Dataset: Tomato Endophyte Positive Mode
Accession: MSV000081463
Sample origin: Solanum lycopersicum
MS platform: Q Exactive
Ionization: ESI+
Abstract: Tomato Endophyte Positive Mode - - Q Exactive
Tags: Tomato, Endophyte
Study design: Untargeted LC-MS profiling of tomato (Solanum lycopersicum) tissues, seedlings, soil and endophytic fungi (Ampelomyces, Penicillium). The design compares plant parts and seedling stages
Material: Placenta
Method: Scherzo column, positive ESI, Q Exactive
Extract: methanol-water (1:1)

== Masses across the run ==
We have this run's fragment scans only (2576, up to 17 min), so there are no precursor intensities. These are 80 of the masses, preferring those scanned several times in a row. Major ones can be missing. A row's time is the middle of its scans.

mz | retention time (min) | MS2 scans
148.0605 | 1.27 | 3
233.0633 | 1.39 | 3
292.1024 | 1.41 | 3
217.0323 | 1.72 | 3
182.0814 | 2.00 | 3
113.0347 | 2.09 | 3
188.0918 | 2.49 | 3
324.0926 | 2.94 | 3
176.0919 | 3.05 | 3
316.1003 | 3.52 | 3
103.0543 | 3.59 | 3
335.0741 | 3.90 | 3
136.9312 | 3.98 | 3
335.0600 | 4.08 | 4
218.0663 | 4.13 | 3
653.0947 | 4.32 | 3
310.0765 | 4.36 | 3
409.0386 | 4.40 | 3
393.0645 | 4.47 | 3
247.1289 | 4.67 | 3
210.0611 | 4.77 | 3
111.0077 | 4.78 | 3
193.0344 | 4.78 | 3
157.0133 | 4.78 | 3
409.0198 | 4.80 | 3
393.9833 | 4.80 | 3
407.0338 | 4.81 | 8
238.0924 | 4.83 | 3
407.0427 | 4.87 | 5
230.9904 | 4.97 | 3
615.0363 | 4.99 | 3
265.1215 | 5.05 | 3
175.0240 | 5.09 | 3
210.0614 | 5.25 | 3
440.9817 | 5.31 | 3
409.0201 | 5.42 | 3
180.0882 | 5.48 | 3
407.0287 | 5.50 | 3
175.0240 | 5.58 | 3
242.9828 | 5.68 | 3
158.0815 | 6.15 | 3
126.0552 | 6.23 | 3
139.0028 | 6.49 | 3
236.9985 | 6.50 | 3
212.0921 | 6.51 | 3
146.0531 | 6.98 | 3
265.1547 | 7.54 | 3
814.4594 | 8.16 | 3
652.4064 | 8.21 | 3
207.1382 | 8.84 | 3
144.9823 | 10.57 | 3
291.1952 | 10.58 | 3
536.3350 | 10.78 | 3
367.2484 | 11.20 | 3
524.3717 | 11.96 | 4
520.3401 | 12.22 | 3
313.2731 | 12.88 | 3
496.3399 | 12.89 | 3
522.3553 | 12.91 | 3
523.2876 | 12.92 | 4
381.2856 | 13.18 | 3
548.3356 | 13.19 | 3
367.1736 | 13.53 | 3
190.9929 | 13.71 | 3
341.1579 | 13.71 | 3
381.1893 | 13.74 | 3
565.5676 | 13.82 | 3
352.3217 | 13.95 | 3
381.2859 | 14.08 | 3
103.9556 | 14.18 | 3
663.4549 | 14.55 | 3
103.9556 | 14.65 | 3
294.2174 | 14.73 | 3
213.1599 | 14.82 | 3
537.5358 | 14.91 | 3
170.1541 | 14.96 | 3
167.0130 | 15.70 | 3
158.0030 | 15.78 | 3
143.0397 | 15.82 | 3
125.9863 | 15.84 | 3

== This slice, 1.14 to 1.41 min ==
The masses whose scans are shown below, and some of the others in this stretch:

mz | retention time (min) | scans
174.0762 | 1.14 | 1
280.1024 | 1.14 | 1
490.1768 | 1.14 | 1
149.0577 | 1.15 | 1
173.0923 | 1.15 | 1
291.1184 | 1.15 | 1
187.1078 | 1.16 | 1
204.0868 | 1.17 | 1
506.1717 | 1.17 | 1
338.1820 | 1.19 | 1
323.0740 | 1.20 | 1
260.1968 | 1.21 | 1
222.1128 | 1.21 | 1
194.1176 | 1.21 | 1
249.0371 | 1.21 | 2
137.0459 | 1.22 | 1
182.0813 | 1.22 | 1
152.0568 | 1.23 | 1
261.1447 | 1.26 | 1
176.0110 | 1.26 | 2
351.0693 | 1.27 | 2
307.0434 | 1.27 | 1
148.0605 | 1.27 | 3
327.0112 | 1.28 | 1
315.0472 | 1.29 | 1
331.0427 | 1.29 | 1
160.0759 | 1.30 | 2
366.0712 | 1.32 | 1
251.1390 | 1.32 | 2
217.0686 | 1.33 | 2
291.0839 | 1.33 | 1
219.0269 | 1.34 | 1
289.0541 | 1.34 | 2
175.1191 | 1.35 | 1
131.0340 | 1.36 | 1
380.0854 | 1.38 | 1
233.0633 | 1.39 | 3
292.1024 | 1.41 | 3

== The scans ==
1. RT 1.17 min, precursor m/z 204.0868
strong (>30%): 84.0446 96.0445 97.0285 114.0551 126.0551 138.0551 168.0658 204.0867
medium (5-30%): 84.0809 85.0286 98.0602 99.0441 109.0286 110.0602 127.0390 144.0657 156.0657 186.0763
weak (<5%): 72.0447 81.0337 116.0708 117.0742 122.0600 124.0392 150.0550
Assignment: Ion formula C8H14NO5+; adduct and structure open. Confidence 1.00. Likely class: Organooxygen compounds.
Peaks: 204.0867 C8H14NO5+ precursor; 186.0763 C8H12NO4+; 168.0658 C8H10NO3+; 156.0657 C7H10NO3+; 150.0550 C8H8NO2+; 144.0657 C6H10NO3+; 138.0551 C7H8NO2+; 127.0390 C6H7O3+; 126.0551 C6H8NO2+; 124.0392 C6H6NO2+; 122.0600 C7H8NO+; 116.0708 C5H10NO2+; 114.0551 C5H8NO2+; 110.0602 C6H8NO+; 109.0286 C6H5O2+; 99.0441 C5H7O2+; 98.0602 C5H8NO+; 97.0285 C5H5O2+; 96.0445 C5H6NO+; 85.0286 C4H5O2+; 84.0809 C5H10N+; 84.0446 C4H6NO+; 81.0337 C5H5O+; 72.0447 C3H6NO+

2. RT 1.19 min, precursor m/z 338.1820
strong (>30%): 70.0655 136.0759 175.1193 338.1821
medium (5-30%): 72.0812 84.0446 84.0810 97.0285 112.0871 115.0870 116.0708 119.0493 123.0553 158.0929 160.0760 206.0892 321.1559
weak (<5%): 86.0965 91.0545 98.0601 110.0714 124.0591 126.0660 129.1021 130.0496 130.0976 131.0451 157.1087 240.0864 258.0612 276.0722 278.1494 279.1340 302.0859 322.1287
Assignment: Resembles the [M+H]+ spectrum of 2-(2-amino-3-phenylpropanamido)-5-carbamimidamidopentanoic acid (N=C(N)NCCCC(NC(=O)C(N)Cc1ccccc1)C(=O)O, m/z 322.1874); the precursor differs by +O. Ion C15H24N5O4+, neutral C15H23N5O4. The link is tentative.
Peaks: 338.1821 C15H24N5O4+ precursor; 321.1559 C15H21N4O4+; 279.1340 C14H19N2O4+; 278.1494 C14H20N3O3+; 206.0892 C5H12N5O4+; 175.1193 C6H15N4O2+; 158.0929 C6H12N3O2+; 157.1087 C6H13N4O+; 136.0759 C8H10NO+; 130.0976 C5H12N3O+; 119.0493 C8H7O+; 116.0708 C5H10NO2+; 115.0870 C5H11N2O+; 112.0871 C5H10N3+; 72.0812 C4H10N+; 70.0655 C4H8N+

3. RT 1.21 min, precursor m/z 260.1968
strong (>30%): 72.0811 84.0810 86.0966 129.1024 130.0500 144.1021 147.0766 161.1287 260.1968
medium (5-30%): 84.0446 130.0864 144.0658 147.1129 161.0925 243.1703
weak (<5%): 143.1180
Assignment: Likely formula C12H25N3O3 ([M+H]+, ion C12H26N3O3+). Confidence 0.97. Likely class: Carboxylic acids and derivatives.
Peaks: 260.1968 C12H26N3O3+ precursor; 243.1703 C12H23N2O3+; 161.1287 C7H17N2O2+; 161.0925 C6H13N2O3+; 147.1129 C6H15N2O2+; 147.0766 C5H11N2O3+; 144.1021 C7H14NO2+; 144.0658 C6H10NO3+; 143.1180 C7H15N2O+; 130.0864 C6H12NO2+; 130.0500 C5H8NO3+; 129.1024 C6H13N2O+; 86.0966 C5H12N+; 84.0810 C5H10N+; 84.0446 C4H6NO+; 72.0811 C4H10N+

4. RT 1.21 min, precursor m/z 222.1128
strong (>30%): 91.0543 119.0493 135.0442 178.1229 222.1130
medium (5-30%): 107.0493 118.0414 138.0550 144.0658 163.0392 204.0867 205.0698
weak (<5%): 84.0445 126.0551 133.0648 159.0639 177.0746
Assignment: Ion formula C12H16NO3+; adduct and structure open. Confidence 1.00.
Peaks: 222.1130 C12H16NO3+ precursor; 178.1229 C11H16NO+; 163.0392 C9H7O3+; 144.0658 C6H10NO3+; 138.0550 C7H8NO2+; 135.0442 C8H7O2+; 133.0648 C9H9O+; 126.0551 C6H8NO2+; 119.0493 C8H7O+; 118.0414 C8H6O+•; 107.0493 C7H7O+; 91.0543 C7H7+; 84.0445 C4H6NO+

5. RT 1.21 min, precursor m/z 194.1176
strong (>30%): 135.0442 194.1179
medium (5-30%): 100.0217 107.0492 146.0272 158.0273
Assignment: Ion formula C11H16NO2+; adduct and structure open. Confidence 1.00.
Peaks: 194.1179 C11H16NO2+ precursor; 135.0442 C8H7O2+; 107.0492 C7H7O+

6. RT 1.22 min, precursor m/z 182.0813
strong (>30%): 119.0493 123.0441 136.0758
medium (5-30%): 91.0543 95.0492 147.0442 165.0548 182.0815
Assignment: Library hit: Tyrosine; C9H11NO3; [M+H]+; NC(Cc1ccc(O)cc1)C(=O)O. Belongs to Organic acids and derivatives > Carboxylic acids and derivatives.
Peaks: 182.0815 C9H12NO3+ precursor; 165.0548 C9H9O3+; 147.0442 C9H7O2+; 136.0758 C8H10NO+; 123.0441 C7H7O2+; 119.0493 C8H7O+; 95.0492 C6H7O+; 91.0543 C7H7+

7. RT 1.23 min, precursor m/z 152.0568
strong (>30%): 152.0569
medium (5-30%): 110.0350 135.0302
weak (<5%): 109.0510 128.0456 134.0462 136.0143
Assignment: [M+H]+, C5H5N5O, O=c1nc(N)[nH]c2nc[nH]c12, guanine [level 2]. Belongs to Organoheterocyclic compounds / Imidazopyrimidines.
Peaks: 152.0569 C5H6N5O+ precursor; 135.0302 C5H3N4O+; 134.0462 C5H4N5+; 110.0350 C4H4N3O+; 109.0510 C4H5N4+

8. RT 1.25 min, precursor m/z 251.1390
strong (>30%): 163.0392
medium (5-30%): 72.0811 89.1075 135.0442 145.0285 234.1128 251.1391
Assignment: Level 2: Caffeoyl putrescin | C13H18N2O3 | [M+H]+ | NCCCCNC(=O)C=Cc1ccc(O)c(O)c1 Isomers are not excluded. (Phenylpropanoids and polyketides > Cinnamic acids and derivatives).
Peaks: 251.1391 C13H19N2O3+ precursor; 234.1128 C13H16NO3+; 163.0392 C9H7O3+ caffeoyl acylium; 135.0442 C8H7O2+ (*C=Cc1ccc(O)c(O)c1); 89.1075 C4H13N2+ (*NCCCCN); 72.0811 C4H10N+ (*CCCCN)

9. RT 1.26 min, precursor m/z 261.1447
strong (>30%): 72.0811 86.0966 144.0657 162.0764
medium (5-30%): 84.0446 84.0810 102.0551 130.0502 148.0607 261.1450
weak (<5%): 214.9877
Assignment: Likely formula C11H20N2O5 ([M+H]+, ion C11H21N2O5+). Confidence 0.94. Likely class: Carboxylic acids and derivatives.
Peaks: 261.1450 C11H21N2O5+ precursor; 162.0764 C6H12NO4+; 148.0607 C5H10NO4+; 144.0657 C6H10NO3+; 130.0502 C5H8NO3+; 102.0551 C4H8NO2+; 86.0966 C5H12N+; 84.0810 C5H10N+; 84.0446 C4H6NO+; 72.0811 C4H10N+

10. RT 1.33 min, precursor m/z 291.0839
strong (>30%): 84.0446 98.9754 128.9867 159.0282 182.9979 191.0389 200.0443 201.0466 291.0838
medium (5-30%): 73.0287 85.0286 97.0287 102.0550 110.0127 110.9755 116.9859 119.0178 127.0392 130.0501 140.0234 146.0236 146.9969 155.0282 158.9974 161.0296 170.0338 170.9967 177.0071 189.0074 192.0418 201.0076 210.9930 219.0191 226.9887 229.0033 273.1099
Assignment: By mass alone: 130.0501 C5H8NO3+, 127.0392 C6H7O3+, 102.0550 C4H8NO2+, 97.0287 C5H5O2+, 85.0286 C4H5O2+, 84.0446 C4H6NO+, 73.0287 C3H5O2+. Commonly read as 84.0446 (glutamate or glutamine fragment), though other structures fit.

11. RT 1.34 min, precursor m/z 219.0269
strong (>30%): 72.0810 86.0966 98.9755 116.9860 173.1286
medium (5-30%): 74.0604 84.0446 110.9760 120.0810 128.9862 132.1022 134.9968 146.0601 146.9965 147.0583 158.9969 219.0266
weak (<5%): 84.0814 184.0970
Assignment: By mass alone: 84.0446 C4H6NO+, 74.0604 C3H8NO+.

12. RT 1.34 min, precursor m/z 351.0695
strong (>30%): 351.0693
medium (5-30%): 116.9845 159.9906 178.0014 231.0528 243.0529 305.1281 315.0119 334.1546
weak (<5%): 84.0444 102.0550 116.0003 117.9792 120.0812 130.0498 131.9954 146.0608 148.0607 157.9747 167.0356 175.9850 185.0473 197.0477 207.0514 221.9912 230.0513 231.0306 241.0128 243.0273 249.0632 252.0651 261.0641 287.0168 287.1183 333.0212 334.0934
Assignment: Likely metal adduct ion. Confidence 0.51.

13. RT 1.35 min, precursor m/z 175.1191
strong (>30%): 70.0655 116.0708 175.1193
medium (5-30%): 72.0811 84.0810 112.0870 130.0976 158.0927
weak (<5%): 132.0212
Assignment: [M+H]+ of C6H14N4O2, probably Arginine, NC(N)=NCCCC(N)C(=O)O. Confidence 0.83. Likely class: Carboxylic acids and derivatives.
Peaks: 175.1193 C6H15N4O2+ precursor; 158.0927 C6H12N3O2+; 130.0976 C5H12N3O+; 116.0708 C5H10NO2+ (*CCCC(N)C(=O)O); 112.0870 C5H10N3+; 84.0810 C5H10N+; 72.0811 C4H10N+; 70.0655 C4H8N+
Ranked candidates for C6H14N4O2 [M+H]+: Arginine, NC(N)=NCCCC(N)C(=O)O 83%; other 17%

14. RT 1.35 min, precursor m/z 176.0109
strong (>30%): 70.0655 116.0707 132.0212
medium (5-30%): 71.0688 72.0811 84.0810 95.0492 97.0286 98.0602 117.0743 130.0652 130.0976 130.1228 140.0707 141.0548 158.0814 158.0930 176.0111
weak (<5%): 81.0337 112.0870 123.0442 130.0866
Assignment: Neutral losses: CO2 to 132.0212. By mass alone: 97.0286 C5H5O2+, 95.0492 C6H7O+.

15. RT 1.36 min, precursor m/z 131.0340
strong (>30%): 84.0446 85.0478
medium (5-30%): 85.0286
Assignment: Likely formula C5H6O4 ([M+H]+, ion C5H7O4+). Much of the strong signal is not assigned to this ion.

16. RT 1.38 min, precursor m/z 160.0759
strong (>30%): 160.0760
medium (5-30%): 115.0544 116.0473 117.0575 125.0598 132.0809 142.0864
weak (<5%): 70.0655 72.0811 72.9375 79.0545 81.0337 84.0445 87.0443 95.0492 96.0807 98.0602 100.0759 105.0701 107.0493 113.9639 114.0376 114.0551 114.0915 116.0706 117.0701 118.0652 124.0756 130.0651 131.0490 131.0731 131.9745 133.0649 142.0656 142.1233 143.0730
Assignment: Ion formula C10H10NO+; adduct and structure open. Confidence 1.00.
Peaks: 160.0760 C10H10NO+ precursor; 143.0730 C10H9N+•; 142.0656 C10H8N+; 133.0649 C9H9O+; 132.0809 C9H10N+; 131.0490 C9H7O+; 130.0651 C9H8N+; 118.0652 C8H8N+; 117.0701 C9H9+; 117.0575 C8H7N+•; 115.0544 C9H7+; 107.0493 C7H7O+; 105.0701 C8H9+; 95.0492 C6H7O+; 84.0445 C4H6NO+; 81.0337 C5H5O+; 79.0545 C6H7+

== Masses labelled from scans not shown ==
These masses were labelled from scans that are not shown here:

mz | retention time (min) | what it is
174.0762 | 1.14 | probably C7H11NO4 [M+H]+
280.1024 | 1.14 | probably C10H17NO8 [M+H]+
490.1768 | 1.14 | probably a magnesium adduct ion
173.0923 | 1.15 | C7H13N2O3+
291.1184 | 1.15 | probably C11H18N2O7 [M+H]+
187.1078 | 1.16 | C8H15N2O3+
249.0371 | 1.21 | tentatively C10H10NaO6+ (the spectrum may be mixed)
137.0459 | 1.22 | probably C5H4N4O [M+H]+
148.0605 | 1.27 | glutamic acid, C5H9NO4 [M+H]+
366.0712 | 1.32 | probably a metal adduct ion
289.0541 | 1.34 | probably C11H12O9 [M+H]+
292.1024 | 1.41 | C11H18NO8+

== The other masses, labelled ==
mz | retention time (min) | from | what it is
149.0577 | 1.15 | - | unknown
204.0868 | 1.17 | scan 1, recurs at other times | C8H14NO5+ (perhaps background, or a peak's tail)
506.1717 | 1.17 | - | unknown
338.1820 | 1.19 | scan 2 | probably C15H23N5O4 [M+H]+
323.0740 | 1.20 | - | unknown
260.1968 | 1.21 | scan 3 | probably C12H25N3O3 [M+H]+
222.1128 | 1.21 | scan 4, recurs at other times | C12H16NO3+ (perhaps background, or a peak's tail)
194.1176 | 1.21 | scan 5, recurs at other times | C11H16NO2+ (perhaps background, or a peak's tail)
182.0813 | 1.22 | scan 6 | putatively Tyrosine, C9H11NO3 [M+H]+
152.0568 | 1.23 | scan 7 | putatively guanine, C5H5N5O [M+H]+
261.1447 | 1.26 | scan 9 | probably C11H20N2O5 [M+H]+
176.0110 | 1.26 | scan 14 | unknown
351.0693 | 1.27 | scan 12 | probably a metal adduct ion
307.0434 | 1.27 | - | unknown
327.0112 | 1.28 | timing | probably [M+K]+ of the molecule that gives 289.0541 (C11H12O9)
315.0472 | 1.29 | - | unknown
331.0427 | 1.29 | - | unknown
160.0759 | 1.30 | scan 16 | C10H10NO+
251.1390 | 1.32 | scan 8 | putatively Caffeoyl putrescin, C13H18N2O3 [M+H]+
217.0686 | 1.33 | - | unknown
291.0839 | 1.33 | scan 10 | unknown
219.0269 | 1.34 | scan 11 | unknown
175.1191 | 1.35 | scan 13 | likely Arginine, C6H14N4O2 [M+H]+
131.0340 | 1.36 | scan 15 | probably C5H6O4 [M+H]+ (the spectrum may be mixed)
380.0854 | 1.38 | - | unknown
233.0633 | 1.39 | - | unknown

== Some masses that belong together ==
- At 1.34 min, 2 masses probably come from one molecule, C11H12O9: 289.0541 [M+H]+ and 327.0112 [M+K]+.